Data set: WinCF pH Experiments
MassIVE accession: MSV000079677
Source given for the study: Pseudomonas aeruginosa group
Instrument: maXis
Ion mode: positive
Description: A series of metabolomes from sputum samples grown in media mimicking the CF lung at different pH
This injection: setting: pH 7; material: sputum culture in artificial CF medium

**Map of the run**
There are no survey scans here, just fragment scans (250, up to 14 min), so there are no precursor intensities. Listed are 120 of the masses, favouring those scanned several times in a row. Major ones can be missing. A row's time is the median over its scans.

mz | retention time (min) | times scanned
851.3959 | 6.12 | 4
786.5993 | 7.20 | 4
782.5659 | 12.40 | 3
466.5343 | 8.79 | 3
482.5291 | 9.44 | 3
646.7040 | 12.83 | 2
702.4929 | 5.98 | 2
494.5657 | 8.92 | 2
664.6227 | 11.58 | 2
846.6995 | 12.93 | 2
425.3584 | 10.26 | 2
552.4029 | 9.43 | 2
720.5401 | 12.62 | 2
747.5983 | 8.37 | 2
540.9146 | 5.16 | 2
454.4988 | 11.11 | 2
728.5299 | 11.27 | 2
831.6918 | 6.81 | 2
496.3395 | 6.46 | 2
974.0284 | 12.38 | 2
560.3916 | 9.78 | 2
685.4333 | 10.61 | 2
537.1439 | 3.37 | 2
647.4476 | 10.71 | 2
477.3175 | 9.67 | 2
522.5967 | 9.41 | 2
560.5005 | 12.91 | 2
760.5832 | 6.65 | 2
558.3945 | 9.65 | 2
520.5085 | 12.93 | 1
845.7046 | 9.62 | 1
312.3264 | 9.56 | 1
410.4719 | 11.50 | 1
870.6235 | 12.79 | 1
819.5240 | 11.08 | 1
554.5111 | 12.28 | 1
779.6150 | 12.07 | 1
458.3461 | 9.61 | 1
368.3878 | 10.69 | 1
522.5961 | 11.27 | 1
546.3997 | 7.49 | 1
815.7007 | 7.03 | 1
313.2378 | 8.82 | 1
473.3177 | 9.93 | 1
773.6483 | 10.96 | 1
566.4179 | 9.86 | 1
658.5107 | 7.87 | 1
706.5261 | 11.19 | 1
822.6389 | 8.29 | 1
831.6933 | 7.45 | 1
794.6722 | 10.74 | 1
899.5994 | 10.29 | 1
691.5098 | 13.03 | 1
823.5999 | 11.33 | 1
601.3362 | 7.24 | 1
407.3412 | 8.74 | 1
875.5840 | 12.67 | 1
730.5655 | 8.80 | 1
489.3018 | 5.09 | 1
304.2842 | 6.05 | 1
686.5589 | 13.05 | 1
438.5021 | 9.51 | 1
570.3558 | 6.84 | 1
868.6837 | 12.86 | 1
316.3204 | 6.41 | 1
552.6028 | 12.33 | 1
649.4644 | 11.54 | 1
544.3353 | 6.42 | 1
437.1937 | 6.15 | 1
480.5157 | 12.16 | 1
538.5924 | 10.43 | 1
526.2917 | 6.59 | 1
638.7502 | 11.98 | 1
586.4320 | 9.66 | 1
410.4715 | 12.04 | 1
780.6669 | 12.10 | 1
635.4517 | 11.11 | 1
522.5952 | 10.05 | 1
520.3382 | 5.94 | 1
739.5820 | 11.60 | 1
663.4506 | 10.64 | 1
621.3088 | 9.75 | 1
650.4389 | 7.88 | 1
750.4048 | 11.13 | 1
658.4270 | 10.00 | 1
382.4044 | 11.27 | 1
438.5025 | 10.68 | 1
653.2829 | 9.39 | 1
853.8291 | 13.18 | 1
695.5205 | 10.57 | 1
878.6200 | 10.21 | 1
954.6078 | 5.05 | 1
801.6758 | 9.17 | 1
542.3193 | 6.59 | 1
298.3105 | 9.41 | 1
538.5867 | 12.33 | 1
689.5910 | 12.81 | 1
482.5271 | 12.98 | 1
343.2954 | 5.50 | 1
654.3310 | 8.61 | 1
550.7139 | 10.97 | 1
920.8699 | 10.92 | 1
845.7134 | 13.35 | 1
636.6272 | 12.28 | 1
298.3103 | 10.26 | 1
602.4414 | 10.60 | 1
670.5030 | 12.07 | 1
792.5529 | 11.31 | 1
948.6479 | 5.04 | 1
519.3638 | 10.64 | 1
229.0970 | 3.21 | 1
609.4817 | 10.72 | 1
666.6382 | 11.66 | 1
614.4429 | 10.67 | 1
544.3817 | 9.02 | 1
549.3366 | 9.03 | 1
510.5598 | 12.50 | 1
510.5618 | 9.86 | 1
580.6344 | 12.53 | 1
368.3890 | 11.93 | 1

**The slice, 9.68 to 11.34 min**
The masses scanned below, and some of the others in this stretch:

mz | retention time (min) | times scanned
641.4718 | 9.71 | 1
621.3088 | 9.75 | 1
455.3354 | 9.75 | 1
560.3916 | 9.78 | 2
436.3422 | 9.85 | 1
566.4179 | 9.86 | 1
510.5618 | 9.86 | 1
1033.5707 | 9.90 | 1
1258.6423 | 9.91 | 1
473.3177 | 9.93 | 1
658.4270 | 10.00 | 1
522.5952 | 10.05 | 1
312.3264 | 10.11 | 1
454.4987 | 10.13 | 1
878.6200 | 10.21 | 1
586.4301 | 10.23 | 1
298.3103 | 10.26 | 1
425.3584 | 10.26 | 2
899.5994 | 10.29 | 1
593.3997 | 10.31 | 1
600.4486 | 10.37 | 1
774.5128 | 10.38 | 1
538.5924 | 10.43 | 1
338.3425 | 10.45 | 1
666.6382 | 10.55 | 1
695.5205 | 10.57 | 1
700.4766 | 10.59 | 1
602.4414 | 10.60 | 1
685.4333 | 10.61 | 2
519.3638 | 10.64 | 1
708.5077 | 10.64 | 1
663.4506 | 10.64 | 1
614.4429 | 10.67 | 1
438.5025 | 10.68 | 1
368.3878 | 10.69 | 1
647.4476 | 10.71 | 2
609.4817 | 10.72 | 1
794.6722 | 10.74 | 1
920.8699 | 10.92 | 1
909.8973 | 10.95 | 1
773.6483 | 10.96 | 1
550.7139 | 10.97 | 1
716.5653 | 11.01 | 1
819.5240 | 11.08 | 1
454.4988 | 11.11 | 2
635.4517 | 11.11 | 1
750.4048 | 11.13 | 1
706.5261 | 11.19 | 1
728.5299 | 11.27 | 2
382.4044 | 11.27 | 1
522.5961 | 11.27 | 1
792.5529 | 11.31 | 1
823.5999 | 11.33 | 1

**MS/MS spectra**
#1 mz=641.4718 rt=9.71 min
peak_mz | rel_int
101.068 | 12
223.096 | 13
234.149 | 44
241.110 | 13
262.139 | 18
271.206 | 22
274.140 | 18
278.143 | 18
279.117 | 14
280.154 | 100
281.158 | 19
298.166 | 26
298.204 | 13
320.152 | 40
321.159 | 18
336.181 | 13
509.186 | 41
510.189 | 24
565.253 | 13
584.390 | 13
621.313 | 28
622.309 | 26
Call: Unknown.

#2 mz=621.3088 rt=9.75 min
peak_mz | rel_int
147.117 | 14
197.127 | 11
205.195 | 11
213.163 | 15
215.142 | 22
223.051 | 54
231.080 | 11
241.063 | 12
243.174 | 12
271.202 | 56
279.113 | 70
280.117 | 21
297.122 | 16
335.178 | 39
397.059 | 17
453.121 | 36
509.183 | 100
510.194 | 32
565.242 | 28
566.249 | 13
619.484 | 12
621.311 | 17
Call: C33H51O7P2+; most likely C33H50O7P2 as [M+H]+. No structure assigned. Confidence 0.90. Likely class: Benzene and substituted derivatives.
Peak formulas, by exact mass:
  m/z 147.117 C11H15+
  m/z 205.195 C15H25+
  m/z 213.163 C16H21+
  m/z 215.142 C15H19O+
  m/z 223.051 C11H12O3P+
  m/z 231.080 C17H11O+
  m/z 241.063 C11H14O4P+
  m/z 243.174 C17H23O+
  m/z 397.059 C17H19O7P2+
  m/z 453.121 C21H27O7P2+
  m/z 509.183 C25H35O7P2+
  m/z 510.194 C25H36O7P2+•
  m/z 621.311 C33H51O7P2+ (precursor)

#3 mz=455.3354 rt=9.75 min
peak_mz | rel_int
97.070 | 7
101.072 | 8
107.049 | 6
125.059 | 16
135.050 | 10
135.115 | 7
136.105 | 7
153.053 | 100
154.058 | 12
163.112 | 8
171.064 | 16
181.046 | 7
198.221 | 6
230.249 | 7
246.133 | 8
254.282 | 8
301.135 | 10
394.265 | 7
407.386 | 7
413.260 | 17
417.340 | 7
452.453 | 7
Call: Small ions: 101.072 C4H9N2O+.

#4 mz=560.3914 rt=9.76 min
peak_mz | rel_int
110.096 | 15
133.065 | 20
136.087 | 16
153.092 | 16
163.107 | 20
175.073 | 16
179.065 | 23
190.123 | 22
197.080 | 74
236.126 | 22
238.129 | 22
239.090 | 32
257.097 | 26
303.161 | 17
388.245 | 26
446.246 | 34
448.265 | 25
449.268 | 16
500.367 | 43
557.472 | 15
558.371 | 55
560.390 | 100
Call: Formula candidates: C28H54N3O8+, score 0.09. Small ions: 163.107 C6H15N2O3+, 110.096 C7H12N+.

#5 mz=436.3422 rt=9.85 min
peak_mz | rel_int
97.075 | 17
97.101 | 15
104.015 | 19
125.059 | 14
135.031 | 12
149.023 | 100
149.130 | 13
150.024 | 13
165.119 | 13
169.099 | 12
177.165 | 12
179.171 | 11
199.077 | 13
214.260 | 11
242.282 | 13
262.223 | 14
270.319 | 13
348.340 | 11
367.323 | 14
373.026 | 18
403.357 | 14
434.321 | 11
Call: Tentative composition C26H46NO4+.

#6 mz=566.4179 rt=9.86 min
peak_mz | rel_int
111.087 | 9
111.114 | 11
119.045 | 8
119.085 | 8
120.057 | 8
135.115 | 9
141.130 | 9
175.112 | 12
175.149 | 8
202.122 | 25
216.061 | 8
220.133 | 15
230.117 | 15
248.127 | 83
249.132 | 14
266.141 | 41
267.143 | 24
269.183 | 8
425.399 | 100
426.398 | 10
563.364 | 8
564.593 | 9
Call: Level 3: LPE 24:0 | C29H60NO7P | [M+H]+.
Peak formulas, by exact mass:
  m/z 119.085 C9H11+
  m/z 175.112 C12H15O+
  m/z 175.149 C13H19+
  m/z 202.122 C13H16NO+
  m/z 220.133 C13H18NO2+
  m/z 230.117 C14H16NO2+
  m/z 248.127 C14H18NO3+
  m/z 425.399 C27H53O3+

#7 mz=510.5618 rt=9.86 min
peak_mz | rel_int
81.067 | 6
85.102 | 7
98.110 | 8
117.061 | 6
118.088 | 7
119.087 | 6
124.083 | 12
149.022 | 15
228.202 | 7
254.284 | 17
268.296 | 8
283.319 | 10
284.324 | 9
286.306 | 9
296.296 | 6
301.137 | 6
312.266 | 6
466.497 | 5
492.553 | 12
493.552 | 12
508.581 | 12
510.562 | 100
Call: Tentative composition C34H72NO+.

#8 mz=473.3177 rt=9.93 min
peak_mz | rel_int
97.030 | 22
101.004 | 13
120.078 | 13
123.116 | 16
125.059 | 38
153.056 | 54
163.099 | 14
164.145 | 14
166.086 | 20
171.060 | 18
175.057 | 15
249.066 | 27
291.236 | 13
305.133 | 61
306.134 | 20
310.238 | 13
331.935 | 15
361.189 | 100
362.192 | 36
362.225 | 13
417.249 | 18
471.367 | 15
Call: Ion formula C29H46O3P+; adduct and structure open. A better scan would help confirm this. Some main peaks are unassigned, so the spectrum may be mixed.

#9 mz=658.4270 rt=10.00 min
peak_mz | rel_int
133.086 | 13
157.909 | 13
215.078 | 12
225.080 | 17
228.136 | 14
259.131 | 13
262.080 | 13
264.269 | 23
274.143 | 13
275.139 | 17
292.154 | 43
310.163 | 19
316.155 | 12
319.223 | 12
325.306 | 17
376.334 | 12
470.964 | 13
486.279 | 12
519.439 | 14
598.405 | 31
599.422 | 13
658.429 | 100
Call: Neutral losses: C2H4O2 to 598.405.

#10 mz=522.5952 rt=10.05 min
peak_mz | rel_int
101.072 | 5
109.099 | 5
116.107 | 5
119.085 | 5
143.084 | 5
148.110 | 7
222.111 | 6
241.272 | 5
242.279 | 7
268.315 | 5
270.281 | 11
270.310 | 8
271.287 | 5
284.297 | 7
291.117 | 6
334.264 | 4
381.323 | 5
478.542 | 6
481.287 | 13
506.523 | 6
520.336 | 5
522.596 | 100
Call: Tentative composition C36H76N+. A better scan would help confirm this.

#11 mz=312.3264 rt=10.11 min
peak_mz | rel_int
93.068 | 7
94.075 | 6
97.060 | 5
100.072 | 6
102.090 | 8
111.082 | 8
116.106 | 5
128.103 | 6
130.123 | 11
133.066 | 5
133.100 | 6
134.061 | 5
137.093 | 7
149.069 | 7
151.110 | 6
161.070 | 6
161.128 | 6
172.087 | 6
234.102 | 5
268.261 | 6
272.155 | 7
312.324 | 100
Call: Tentative composition C20H42NO+.

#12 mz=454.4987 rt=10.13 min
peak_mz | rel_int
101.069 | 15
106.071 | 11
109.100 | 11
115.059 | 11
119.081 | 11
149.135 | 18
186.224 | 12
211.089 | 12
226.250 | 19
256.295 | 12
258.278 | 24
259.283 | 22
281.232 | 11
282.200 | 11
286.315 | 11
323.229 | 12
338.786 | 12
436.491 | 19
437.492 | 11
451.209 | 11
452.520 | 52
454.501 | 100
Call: Ion formula C30H64NO+; adduct and structure open. A better scan would help confirm this. Some main peaks are unassigned, so the spectrum may be mixed.

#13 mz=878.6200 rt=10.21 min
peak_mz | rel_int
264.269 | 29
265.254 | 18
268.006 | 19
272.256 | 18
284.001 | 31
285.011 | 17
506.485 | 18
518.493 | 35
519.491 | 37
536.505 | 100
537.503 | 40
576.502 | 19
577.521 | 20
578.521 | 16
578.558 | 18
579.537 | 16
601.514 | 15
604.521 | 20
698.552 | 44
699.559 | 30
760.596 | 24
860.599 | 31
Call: Tentative composition C46H88NO14+. The call may need more than this one scan. Confidence 0.51.
Peak formulas, by exact mass:
  m/z 264.269 C18H34N+
  m/z 265.254 C18H33O+
  m/z 268.006 C7H8O11+•
  m/z 272.256 C16H34NO2+
  m/z 284.001 C7H8O12+•
  m/z 285.011 C10H7NO9+•
  m/z 518.493 C34H64NO2+
  m/z 536.505 C34H66NO3+
  m/z 576.502 C36H66NO4+
  m/z 577.521 C37H69O4+
  m/z 579.537 C37H71O4+
  m/z 698.552 C40H76NO8+
  m/z 699.559 C44H75O6+
  m/z 760.596 C42H82NO10+

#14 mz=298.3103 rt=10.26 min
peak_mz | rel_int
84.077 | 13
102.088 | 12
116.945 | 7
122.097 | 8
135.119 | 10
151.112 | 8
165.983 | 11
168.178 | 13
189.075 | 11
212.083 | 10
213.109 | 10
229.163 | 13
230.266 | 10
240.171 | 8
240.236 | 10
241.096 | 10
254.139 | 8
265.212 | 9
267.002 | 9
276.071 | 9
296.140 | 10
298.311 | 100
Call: Tentative composition C19H40NO+. Some main peaks are unassigned, so the spectrum may be mixed.

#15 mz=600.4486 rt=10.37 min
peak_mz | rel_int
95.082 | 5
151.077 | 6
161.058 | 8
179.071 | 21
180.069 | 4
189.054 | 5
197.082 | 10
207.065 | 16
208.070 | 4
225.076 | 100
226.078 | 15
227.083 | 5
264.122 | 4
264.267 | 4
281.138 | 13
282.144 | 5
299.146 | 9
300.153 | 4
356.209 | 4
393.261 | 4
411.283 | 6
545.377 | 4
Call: C33H62NO8+; most likely C33H58O8 as [M+NH4]+. No structure assigned. Confidence 0.78. Likely class: Carboxylic acids and derivatives.
Peak formulas, by exact mass:
  m/z 179.071 C10H11O3+
  m/z 189.054 C11H9O3+
  m/z 197.082 C10H13O4+
  m/z 207.065 C11H11O4+
  m/z 225.076 C11H13O5+
  m/z 264.267 C18H34N+
  m/z 281.138 C15H21O5+
  m/z 356.209 C18H30NO6+

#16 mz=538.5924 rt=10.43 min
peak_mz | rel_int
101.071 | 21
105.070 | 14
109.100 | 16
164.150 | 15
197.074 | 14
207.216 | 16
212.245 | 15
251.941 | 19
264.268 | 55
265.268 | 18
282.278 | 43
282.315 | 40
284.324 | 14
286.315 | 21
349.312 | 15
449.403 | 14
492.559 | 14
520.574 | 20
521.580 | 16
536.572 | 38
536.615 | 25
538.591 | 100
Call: Tentative composition C36H76NO+.

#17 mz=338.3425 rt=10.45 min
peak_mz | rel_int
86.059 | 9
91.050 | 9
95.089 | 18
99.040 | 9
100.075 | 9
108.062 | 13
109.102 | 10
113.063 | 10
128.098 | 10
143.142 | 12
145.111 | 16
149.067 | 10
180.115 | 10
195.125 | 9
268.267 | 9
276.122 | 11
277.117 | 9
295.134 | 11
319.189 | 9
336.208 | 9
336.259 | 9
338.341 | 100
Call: Tentative composition C22H44NO+. A better scan would help confirm this.

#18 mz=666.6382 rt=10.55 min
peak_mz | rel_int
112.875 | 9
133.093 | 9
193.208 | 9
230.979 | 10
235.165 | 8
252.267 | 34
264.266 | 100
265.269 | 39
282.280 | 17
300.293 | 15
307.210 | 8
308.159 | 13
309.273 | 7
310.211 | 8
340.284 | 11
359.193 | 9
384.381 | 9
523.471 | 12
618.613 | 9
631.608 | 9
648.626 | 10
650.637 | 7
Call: Tentative composition C42H84NO4+. A better scan would help confirm this.

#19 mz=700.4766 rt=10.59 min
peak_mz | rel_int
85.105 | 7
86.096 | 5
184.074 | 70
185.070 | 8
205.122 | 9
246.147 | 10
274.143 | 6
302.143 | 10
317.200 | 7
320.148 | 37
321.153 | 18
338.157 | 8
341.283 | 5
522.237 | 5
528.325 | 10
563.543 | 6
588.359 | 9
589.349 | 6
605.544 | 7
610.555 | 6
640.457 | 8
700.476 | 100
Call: Neutral losses: C2H4O2 to 640.457. Small ions: 86.096 C5H12N+.

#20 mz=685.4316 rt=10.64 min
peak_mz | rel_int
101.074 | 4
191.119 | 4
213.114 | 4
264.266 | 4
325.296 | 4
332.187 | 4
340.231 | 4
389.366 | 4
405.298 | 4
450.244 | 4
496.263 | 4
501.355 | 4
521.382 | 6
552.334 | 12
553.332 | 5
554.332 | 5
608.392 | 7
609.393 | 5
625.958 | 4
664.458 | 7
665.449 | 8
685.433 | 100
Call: Tentative composition C42H63NaO4P+. Another ion of the same compound would help confirm this.

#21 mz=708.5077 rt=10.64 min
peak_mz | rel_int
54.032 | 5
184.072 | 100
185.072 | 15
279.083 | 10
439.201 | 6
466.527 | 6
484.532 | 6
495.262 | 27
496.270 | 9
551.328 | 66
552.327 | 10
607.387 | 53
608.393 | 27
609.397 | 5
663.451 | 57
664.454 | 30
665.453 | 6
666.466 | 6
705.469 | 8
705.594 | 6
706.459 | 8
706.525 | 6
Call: Formula candidates: C37H76NO7P2+, score 0.21; C42H72NNaO4P+, score 0.11. Neutral losses: C2H7N to 663.451.

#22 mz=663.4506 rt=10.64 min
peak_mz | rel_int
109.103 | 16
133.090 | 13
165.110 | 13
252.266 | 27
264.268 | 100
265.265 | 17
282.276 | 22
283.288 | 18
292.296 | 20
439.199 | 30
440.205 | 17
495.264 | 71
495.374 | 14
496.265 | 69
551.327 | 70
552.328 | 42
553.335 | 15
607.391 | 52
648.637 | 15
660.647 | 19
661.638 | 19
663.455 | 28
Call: Tentative composition C42H64O4P+. Some main peaks are unassigned, so the spectrum may be mixed.

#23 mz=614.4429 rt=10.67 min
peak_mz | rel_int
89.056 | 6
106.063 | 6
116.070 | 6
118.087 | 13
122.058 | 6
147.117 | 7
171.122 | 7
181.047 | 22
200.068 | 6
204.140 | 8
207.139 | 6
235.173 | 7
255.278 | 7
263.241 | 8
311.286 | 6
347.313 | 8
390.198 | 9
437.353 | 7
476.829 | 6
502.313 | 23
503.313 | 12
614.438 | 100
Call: Small ions: 147.117 C11H15+, 118.087 C5H12NO2+, 116.070 C5H10NO2+.

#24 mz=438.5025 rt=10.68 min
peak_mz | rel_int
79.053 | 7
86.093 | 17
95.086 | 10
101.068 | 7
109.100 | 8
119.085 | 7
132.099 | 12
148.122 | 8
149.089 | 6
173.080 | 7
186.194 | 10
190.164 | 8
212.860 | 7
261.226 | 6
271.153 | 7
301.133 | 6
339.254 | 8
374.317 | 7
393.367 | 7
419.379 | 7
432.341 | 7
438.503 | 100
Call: Tentative composition C30H64N+. A better scan would help confirm this.

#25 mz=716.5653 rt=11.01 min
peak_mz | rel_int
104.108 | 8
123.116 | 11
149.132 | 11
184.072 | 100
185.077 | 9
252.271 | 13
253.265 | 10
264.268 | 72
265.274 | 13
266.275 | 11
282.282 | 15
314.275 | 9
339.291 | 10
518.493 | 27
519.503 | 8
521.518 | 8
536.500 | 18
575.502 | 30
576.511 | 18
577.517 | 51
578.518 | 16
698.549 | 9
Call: Neutral losses: C6H12O6 to 536.500. Small ions: 149.132 C11H17+.

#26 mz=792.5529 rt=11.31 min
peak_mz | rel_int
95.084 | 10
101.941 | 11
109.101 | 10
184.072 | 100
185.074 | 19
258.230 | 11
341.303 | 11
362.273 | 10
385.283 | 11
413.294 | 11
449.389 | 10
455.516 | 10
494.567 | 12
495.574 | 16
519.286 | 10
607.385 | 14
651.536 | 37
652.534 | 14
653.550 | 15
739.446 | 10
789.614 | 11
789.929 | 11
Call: Tentative composition C45H79NO8P+. Confidence 0.74. Likely class: Glycerophospholipids.
Peak formulas, by exact mass:
  m/z 109.101 C8H13+
  m/z 341.303 C21H41O3+
  m/z 494.567 C34H72N+
  m/z 519.286 C29H44O6P+
  m/z 651.536 C43H71O4+
  m/z 653.550 C43H73O4+

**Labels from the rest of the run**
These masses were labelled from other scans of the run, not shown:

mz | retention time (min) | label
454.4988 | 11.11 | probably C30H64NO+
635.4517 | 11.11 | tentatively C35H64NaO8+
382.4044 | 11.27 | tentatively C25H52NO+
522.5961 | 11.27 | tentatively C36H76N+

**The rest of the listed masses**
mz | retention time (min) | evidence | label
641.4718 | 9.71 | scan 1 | unknown
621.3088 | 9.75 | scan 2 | probably C33H50O7P2 [M+H]+
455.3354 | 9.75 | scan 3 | unknown
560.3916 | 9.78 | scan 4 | unknown
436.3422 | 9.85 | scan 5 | tentatively C26H46NO4+
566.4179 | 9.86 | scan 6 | LPE 24:0, C29H60NO7P [M+H]+
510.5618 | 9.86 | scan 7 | tentatively C34H72NO+
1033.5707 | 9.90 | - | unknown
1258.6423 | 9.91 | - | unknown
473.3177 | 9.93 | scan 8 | probably C29H46O3P+ (the spectrum may be mixed)
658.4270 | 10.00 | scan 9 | unknown
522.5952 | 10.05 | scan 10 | tentatively C36H76N+
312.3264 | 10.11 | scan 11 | tentatively C20H42NO+
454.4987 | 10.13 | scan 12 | probably C30H64NO+ (the spectrum may be mixed)
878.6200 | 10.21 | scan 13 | tentatively C46H88NO14+
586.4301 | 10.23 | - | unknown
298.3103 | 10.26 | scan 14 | tentatively C19H40NO+ (the spectrum may be mixed)
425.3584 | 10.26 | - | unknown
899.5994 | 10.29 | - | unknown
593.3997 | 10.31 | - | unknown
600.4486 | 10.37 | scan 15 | probably C33H58O8 [M+NH4]+
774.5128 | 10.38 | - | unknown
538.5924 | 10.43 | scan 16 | tentatively C36H76NO+
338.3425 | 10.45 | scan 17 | tentatively C22H44NO+
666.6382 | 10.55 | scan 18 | tentatively C42H84NO4+
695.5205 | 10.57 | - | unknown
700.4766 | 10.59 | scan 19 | unknown
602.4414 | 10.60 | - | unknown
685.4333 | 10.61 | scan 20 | tentatively C42H63NaO4P+
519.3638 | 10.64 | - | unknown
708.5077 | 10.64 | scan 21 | unknown
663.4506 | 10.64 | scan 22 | tentatively C42H64O4P+ (the spectrum may be mixed)
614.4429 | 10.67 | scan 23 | unknown
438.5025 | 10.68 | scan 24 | tentatively C30H64N+
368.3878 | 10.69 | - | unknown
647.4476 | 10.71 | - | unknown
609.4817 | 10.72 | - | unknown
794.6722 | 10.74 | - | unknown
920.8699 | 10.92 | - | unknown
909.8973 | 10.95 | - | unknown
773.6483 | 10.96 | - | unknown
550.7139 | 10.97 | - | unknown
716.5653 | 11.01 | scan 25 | unknown
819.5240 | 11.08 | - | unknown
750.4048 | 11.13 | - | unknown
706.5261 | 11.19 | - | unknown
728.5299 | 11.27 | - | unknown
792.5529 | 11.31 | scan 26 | tentatively C45H79NO8P+
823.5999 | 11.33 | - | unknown